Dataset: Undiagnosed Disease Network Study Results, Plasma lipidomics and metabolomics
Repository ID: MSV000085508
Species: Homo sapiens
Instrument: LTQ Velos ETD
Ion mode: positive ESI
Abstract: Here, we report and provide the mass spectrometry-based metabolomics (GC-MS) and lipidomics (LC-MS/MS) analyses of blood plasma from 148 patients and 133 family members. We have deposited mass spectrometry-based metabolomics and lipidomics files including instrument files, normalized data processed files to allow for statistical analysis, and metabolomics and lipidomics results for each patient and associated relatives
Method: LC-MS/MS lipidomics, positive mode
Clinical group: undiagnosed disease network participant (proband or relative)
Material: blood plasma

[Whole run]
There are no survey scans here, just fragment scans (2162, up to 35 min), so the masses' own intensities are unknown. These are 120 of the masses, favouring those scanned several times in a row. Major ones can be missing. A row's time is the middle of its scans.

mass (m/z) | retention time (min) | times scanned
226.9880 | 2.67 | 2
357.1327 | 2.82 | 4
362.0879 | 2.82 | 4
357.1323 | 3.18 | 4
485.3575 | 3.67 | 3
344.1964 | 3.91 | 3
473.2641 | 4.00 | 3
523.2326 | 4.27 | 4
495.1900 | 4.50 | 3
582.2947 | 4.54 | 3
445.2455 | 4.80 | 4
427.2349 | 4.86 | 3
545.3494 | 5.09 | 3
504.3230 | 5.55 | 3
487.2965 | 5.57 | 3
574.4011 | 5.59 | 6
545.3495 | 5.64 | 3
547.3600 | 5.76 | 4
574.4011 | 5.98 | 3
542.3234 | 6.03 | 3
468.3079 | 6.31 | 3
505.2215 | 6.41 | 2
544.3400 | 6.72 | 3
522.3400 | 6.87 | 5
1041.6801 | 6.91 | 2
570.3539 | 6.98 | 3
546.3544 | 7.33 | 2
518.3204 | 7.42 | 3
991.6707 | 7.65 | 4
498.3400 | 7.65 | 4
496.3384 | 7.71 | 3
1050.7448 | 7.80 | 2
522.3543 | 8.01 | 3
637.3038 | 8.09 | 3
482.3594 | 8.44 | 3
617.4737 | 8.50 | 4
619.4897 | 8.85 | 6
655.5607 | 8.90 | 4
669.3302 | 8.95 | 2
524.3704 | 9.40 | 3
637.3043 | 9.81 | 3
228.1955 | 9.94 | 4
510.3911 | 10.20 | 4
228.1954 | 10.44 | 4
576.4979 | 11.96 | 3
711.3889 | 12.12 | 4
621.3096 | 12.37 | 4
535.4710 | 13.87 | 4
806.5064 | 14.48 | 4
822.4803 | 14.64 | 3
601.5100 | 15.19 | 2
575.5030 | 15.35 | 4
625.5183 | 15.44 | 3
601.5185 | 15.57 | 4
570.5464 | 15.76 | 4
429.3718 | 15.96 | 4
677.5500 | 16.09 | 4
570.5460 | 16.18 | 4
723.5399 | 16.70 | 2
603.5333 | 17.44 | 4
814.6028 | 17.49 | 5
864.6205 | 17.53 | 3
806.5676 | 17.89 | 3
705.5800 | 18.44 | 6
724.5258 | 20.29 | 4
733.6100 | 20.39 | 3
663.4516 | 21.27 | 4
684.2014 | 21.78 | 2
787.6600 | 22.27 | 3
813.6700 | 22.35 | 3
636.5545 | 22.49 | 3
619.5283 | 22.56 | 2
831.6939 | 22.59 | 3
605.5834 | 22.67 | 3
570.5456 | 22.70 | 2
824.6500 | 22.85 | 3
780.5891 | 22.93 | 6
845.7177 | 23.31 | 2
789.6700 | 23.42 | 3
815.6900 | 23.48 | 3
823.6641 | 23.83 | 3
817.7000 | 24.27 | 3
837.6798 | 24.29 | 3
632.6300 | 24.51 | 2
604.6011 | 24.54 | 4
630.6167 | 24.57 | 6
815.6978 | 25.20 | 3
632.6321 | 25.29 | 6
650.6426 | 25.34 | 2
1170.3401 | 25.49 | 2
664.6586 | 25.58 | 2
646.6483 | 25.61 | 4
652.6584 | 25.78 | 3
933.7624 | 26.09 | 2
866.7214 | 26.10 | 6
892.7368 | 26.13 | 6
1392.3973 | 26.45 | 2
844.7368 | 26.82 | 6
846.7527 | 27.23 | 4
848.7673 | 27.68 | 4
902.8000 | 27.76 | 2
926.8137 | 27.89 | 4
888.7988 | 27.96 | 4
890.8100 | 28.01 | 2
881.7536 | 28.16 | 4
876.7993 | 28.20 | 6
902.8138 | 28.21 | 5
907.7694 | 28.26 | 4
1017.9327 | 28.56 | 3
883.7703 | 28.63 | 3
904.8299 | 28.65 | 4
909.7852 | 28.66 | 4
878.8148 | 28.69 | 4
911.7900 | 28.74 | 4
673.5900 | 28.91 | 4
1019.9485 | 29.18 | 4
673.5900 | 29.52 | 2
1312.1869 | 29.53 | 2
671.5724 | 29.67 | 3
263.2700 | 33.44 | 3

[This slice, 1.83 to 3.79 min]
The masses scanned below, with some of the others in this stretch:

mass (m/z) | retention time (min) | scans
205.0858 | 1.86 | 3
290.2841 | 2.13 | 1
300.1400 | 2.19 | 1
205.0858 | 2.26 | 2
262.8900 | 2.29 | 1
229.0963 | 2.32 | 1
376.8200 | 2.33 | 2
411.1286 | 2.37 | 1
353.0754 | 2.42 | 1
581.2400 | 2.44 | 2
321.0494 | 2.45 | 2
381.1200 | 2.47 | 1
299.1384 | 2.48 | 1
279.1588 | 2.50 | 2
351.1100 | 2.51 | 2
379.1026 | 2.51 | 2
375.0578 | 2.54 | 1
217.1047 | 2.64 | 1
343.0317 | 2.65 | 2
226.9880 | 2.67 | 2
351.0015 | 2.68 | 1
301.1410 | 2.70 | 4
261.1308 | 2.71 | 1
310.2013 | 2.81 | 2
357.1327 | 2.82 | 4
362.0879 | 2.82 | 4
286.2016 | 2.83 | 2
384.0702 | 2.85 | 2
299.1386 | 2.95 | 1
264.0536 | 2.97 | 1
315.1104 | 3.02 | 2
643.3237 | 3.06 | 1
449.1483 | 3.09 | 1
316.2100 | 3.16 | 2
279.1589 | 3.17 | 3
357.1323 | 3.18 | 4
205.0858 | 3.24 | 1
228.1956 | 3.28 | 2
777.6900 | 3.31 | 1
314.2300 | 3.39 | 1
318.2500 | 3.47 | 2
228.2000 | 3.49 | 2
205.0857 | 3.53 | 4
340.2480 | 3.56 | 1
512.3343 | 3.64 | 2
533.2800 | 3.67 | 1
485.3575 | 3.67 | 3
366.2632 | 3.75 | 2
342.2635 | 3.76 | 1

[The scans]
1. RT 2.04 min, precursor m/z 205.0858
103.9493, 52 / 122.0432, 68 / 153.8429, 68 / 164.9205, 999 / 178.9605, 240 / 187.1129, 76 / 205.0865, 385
Likely inorganic or metal-containing ion. This scan alone may not settle the call.

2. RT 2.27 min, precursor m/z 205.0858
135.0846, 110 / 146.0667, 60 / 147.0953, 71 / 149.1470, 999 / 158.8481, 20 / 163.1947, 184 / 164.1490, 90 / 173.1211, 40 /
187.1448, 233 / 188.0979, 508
Ion formula probably C12H13O3+. This scan alone may not settle the call. Some main peaks are unassigned, so the spectrum may be mixed.

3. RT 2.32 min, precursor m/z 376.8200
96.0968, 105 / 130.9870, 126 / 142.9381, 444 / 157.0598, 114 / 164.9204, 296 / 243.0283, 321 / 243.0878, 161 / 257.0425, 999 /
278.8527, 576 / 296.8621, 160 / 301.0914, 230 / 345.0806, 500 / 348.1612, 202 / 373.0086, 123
Likely inorganic or metal-containing ion. This scan alone may not settle the call.

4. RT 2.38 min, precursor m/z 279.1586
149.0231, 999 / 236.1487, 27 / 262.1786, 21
Likely formula C16H22O4 ([M+H]+, ion C16H23O4+).
Ranked candidates for C16H22O4 [M+H]+:
Dibutyl phthalate, CCCCOC(=O)c1ccccc1C(=O)OCCCC 0.29
Diisobutyl phthalate, CC(C)COC(=O)c1ccccc1C(=O)OCC(C)C 0.08
Octyl hydrogen phthalate, CCCCCCCCOC(=O)c1ccccc1C(=O)O 0.06
not listed 0.57
Assigned peaks:
149.0231 C8H5O3+

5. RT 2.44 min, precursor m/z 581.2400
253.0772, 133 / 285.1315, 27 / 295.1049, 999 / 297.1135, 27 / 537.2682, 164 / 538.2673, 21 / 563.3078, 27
Ion formula probably C33H33N4O6+. This scan alone may not settle the call.
Assigned peaks:
295.1049 C14H17NO6+•

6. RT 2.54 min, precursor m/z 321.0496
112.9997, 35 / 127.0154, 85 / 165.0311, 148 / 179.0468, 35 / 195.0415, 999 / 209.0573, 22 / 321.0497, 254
Formula candidates: C8H19O9P2+ 0.68. If right, neutral C8H18O9P2, [M+H]+. Assuming C8H19O9P2+: fragment formulas: 195.0415 C6H12O5P+, 165.0311 C5H10O4P+, 127.0154 C2H8O4P+.

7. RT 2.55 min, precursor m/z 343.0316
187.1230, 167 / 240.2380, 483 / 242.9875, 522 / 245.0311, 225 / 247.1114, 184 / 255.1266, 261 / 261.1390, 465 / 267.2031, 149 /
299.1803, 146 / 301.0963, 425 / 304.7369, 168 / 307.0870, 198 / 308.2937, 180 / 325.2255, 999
Unknown.

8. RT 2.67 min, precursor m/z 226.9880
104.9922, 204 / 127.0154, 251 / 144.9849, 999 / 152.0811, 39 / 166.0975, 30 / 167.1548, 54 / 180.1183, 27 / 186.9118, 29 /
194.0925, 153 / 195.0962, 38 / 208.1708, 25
Likely salt cluster ion: C4H7O5Na4+.

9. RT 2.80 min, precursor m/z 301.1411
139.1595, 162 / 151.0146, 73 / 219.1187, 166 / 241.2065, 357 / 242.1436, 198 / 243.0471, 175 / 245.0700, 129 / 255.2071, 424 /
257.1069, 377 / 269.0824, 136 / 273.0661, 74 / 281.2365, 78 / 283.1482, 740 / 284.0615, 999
Ion formula probably C16H22NaO4+. This scan alone may not settle the call. Some main peaks are unassigned, so the spectrum may be mixed.

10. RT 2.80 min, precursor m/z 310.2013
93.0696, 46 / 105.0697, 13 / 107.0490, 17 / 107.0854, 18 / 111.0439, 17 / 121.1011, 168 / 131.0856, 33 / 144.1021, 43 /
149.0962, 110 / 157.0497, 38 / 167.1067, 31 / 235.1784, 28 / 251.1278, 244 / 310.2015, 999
Ion formula probably C17H28NO4+.
Assigned peaks:
310.2015 C17H28NO4+ precursor
251.1278 C14H19O4+ (loss of C3H9N)
167.1067 C10H15O2+
157.0497 C7H9O4+
149.0962 C10H13O+
144.1021 C7H14NO2+
131.0856 C10H11+
121.1011 C9H13+
111.0439 C6H7O2+
107.0854 C8H11+
107.0490 C7H7O+
105.0697 C8H9+
93.0696 C7H9+

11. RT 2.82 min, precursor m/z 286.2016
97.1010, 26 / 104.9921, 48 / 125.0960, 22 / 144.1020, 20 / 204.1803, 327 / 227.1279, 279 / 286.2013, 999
Neutral losses: C3H9N to 227.1279. Low-mass fragments fit 144.1020 C7H14NO2+, 125.0960 C8H13O+, 97.1010 C7H13+.

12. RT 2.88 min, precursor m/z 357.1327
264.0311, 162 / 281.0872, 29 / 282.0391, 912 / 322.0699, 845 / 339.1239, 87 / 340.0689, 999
The ion is C12H25N2O8S+. This scan alone may not settle the call. Some main peaks are unassigned, so the spectrum may be mixed.

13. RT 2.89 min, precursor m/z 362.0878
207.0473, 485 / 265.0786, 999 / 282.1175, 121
Likely topiramate, CC1(C)OC2COC3(COS(N)(=O)=O)OC(C)(C)OC3C2O1 or a close isomer (C12H21NO8S, [M+Na]+). This scan alone may not settle the call.
Assigned peaks:
282.1175 C10H20NO8+ (loss of C2HNaS)

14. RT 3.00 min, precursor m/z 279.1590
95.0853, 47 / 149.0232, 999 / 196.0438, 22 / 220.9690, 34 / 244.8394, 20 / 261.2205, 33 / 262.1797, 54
Likely formula C16H22O4 ([M+H]+, ion C16H23O4+). Class: Benzene and substituted derivatives.
Assigned peaks:
149.0232 C8H5O3+
95.0853 C7H11+

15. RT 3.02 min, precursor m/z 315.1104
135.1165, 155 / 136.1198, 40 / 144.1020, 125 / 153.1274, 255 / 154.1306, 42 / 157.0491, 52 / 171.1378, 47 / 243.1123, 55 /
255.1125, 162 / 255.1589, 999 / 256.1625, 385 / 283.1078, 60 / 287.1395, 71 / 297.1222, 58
Low-mass fragments fit 153.1274 C10H17O+, 144.1020 C7H14NO2+, 135.1165 C10H15+.

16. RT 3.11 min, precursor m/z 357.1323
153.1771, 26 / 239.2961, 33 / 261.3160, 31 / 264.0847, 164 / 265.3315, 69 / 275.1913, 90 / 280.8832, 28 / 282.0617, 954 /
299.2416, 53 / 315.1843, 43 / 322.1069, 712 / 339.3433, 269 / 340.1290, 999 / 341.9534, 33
The ion is C12H25N2O8S+. This scan alone may not settle the call.

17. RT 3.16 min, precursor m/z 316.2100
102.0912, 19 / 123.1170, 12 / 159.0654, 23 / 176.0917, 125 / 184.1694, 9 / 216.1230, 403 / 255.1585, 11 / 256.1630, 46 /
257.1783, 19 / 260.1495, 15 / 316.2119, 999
[M+H]+ of C16H29NO5; best candidate, uncertain: COC(=O)CCC(=O)OCCN1C(C)(C)CC(O)CC1(C)C.
Ranked candidates for C16H29NO5 [M+H]+:
COC(=O)CCC(=O)OCCN1C(C)(C)CC(O)CC1(C)C 0.63
C=C(CC(=O)OC)OOCCN1C(C)(C)CC(O)CC1(C)C 0.06
COC(=O)CCC(=O)OCCN1C(C)(C)CCC(O)C1(C)C 0.03
not listed 0.28
Assigned peaks:
316.2119 C16H30NO5+ precursor
216.1230 C10H18NO4+
176.0917 C7H14NO4+
159.0654 C7H11O4+
102.0912 C5H12NO+

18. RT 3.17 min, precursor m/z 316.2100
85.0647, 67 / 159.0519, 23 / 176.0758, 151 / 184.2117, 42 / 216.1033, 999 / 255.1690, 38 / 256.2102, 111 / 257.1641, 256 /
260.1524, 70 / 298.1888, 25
The ion is C16H30NO5+. This scan alone may not settle the call. Some main peaks are unassigned, so the spectrum may be mixed.

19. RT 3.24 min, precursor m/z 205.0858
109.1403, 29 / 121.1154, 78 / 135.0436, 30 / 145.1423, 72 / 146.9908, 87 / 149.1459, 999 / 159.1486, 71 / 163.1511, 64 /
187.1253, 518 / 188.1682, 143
Ion formula probably C12H13O3+. This scan alone may not settle the call. Some main peaks are unassigned, so the spectrum may be mixed.

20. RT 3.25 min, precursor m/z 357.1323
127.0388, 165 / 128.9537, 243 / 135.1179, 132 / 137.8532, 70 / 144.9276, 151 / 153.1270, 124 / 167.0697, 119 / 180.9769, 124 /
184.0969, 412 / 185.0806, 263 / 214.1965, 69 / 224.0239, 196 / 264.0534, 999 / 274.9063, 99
Likely topiramate, CC1(C)OC2COC3(COS(N)(=O)=O)OC(C)(C)OC3C2O1 or a close isomer (C12H21NO8S, [M+NH4]+). Class: Dioxolopyrans.
Assigned peaks:
264.0534 C9H14NO6S+
224.0239 C9H8N2O3S+•
185.0806 C9H13O4+
184.0969 C9H14NO3+
167.0697 C9H11O3+
153.1270 C10H17O+
127.0388 C6H7O3+

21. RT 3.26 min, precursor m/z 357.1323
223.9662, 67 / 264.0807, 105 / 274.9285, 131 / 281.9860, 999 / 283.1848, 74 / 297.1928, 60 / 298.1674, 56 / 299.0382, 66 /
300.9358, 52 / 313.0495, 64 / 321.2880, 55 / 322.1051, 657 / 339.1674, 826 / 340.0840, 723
The ion is C12H25N2O8S+. This scan alone may not settle the call. Some main peaks are unassigned, so the spectrum may be mixed.

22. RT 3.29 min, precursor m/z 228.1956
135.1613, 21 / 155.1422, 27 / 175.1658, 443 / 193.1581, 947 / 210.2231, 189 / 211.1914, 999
Ion formula probably C13H26NO2+.

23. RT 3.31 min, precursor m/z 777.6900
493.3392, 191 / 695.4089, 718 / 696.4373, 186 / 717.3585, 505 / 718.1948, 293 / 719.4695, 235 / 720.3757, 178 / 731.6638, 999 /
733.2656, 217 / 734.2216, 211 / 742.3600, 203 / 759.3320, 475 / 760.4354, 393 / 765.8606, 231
Ion formula probably C47H94NaO6+. This scan alone may not settle the call. Some main peaks are unassigned, so the spectrum may be mixed.

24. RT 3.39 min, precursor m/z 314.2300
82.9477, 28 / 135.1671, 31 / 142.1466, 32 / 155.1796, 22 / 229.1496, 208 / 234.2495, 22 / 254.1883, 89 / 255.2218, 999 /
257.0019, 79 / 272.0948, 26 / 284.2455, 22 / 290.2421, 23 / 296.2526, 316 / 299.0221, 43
Ion formula probably C17H32NO4+. This scan alone may not settle the call.

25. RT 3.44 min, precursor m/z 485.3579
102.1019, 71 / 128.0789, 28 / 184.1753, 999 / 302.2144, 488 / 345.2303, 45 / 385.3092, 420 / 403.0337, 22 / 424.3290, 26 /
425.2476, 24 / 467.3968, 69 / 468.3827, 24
Ion formula probably C26H49N2O6+. This scan alone may not settle the call. Some main peaks are unassigned, so the spectrum may be mixed.

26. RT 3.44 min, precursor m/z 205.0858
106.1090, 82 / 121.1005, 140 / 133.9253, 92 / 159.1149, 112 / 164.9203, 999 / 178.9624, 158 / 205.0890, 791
Likely inorganic or metal-containing ion.

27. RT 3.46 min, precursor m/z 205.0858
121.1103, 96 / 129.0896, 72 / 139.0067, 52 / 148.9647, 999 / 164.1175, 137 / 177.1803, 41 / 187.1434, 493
Ion formula probably C12H13O3+. This scan alone may not settle the call. Some main peaks are unassigned, so the spectrum may be mixed.

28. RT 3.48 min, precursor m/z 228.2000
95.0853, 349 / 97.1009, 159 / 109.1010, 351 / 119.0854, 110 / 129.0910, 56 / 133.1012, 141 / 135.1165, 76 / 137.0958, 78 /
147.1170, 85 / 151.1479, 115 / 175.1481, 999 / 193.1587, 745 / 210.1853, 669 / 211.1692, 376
Unknown.

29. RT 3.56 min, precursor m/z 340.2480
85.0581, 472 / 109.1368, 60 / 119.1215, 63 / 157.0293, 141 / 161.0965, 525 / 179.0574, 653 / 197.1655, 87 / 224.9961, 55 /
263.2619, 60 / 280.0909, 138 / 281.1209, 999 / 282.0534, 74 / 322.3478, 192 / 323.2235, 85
Ion formula probably C19H34NO4+. Some main peaks are unassigned, so the spectrum may be mixed.

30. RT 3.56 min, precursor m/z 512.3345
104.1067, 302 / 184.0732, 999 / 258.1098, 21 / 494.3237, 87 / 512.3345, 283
A weak lead: LPC 16:0;O, C24H50NO8P, [M+H]+.
Assigned peaks:
512.3345 C24H51NO8P+ precursor
494.3237 C24H49NO7P+ (loss of H2O)
184.0732 C5H15NO4P+
104.1067 C5H14NO+

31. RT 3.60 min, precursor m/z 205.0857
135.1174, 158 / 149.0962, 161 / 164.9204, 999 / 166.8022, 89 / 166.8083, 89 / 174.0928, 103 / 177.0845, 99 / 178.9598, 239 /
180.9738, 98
Ion formula probably C12H13O3+. This scan alone may not settle the call.

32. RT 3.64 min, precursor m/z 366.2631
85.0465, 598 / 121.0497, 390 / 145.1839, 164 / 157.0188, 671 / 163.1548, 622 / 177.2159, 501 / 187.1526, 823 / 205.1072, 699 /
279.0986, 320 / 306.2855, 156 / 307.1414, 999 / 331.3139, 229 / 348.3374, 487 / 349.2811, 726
Ion formula probably C21H36NO4+. Some main peaks are unassigned, so the spectrum may be mixed.

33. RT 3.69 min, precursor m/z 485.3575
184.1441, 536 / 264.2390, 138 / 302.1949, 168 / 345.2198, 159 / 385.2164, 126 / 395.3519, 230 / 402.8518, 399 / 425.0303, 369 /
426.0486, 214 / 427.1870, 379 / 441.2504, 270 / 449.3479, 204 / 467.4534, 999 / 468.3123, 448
The ion is C26H49N2O6+. This scan alone may not settle the call. Some main peaks are unassigned, so the spectrum may be mixed.

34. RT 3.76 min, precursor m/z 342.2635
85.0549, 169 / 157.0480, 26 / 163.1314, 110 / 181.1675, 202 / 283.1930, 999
The ion is C19H36NO4+. This scan alone may not settle the call.

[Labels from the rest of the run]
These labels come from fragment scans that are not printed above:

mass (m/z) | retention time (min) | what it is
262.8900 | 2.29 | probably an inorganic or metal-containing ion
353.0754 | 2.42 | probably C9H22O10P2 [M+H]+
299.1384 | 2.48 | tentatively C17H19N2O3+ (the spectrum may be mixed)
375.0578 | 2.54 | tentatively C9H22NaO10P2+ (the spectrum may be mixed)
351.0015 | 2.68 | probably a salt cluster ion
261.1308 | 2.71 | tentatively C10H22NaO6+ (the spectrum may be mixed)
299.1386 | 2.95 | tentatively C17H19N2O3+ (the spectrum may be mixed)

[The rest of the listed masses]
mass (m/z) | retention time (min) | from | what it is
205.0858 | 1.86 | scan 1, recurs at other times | probably an inorganic or metal-containing ion (perhaps background, or a peak's tail)
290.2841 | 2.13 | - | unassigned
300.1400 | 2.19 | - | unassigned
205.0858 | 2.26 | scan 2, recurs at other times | tentatively C12H13O3+ (the spectrum may be mixed) (perhaps background, or a peak's tail)
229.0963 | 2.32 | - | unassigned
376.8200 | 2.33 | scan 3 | probably an inorganic or metal-containing ion
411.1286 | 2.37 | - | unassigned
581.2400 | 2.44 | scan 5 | tentatively C33H33N4O6+
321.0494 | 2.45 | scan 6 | unassigned
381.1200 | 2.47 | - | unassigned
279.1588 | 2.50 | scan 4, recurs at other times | probably C16H22O4 [M+H]+ (perhaps background, or a peak's tail)
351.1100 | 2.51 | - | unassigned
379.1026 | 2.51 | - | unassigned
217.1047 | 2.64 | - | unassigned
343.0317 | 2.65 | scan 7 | unassigned
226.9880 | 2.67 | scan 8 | probably a salt cluster ion
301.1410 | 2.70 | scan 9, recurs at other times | tentatively C16H22NaO4+ (the spectrum may be mixed) (perhaps background, or a peak's tail)
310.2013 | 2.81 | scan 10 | tentatively C17H28NO4+
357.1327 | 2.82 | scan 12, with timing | probably [M+NH4]+ of the molecule that gives 362.0879 (likely topiramate or an isomer)
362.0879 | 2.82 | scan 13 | likely topiramate or an isomer, C12H21NO8S [M+Na]+
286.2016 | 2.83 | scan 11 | unassigned
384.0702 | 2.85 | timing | probably [M+2Na-H]+ of the molecule that gives 362.0879 (likely topiramate or an isomer)
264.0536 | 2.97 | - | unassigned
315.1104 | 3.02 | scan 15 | unassigned
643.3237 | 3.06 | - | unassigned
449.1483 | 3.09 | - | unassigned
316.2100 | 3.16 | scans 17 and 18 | tentatively COC(=O)CCC(=O)OCCN1C(C)(C)CC(O)CC1(C)C, C16H29NO5 [M+H]+, usually a lab contaminant
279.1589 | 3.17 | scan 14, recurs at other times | probably C16H22O4 [M+H]+ (perhaps background, or a peak's tail)
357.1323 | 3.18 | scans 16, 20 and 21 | likely topiramate or an isomer, C12H21NO8S [M+NH4]+
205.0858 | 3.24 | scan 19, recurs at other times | tentatively C12H13O3+ (the spectrum may be mixed) (perhaps background, or a peak's tail)
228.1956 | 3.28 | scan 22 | tentatively C13H26NO2+
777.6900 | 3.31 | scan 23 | tentatively C47H94NaO6+ (the spectrum may be mixed)
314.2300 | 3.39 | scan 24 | tentatively C17H32NO4+
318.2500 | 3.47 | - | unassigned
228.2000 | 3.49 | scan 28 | unassigned
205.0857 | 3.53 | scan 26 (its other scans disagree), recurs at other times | probably an inorganic or metal-containing ion (perhaps background, or a peak's tail)
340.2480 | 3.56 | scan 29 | tentatively C19H34NO4+ (the spectrum may be mixed)
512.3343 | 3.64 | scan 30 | tentatively LPC 16:0;O, C24H50NO8P [M+H]+
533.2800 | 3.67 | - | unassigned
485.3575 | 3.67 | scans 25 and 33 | tentatively C26H49N2O6+ (the spectrum may be mixed)
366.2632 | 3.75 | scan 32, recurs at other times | tentatively C21H36NO4+ (the spectrum may be mixed) (perhaps background, or a peak's tail)
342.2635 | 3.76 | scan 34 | probably C19H36NO4+

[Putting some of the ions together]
- At 2.82 min, 3 masses probably come from one molecule, likely topiramate or an isomer (C12H21NO8S): 362.0879 [M+Na]+, 357.1327 [M+NH4]+ and 384.0702 [M+2Na-H]+.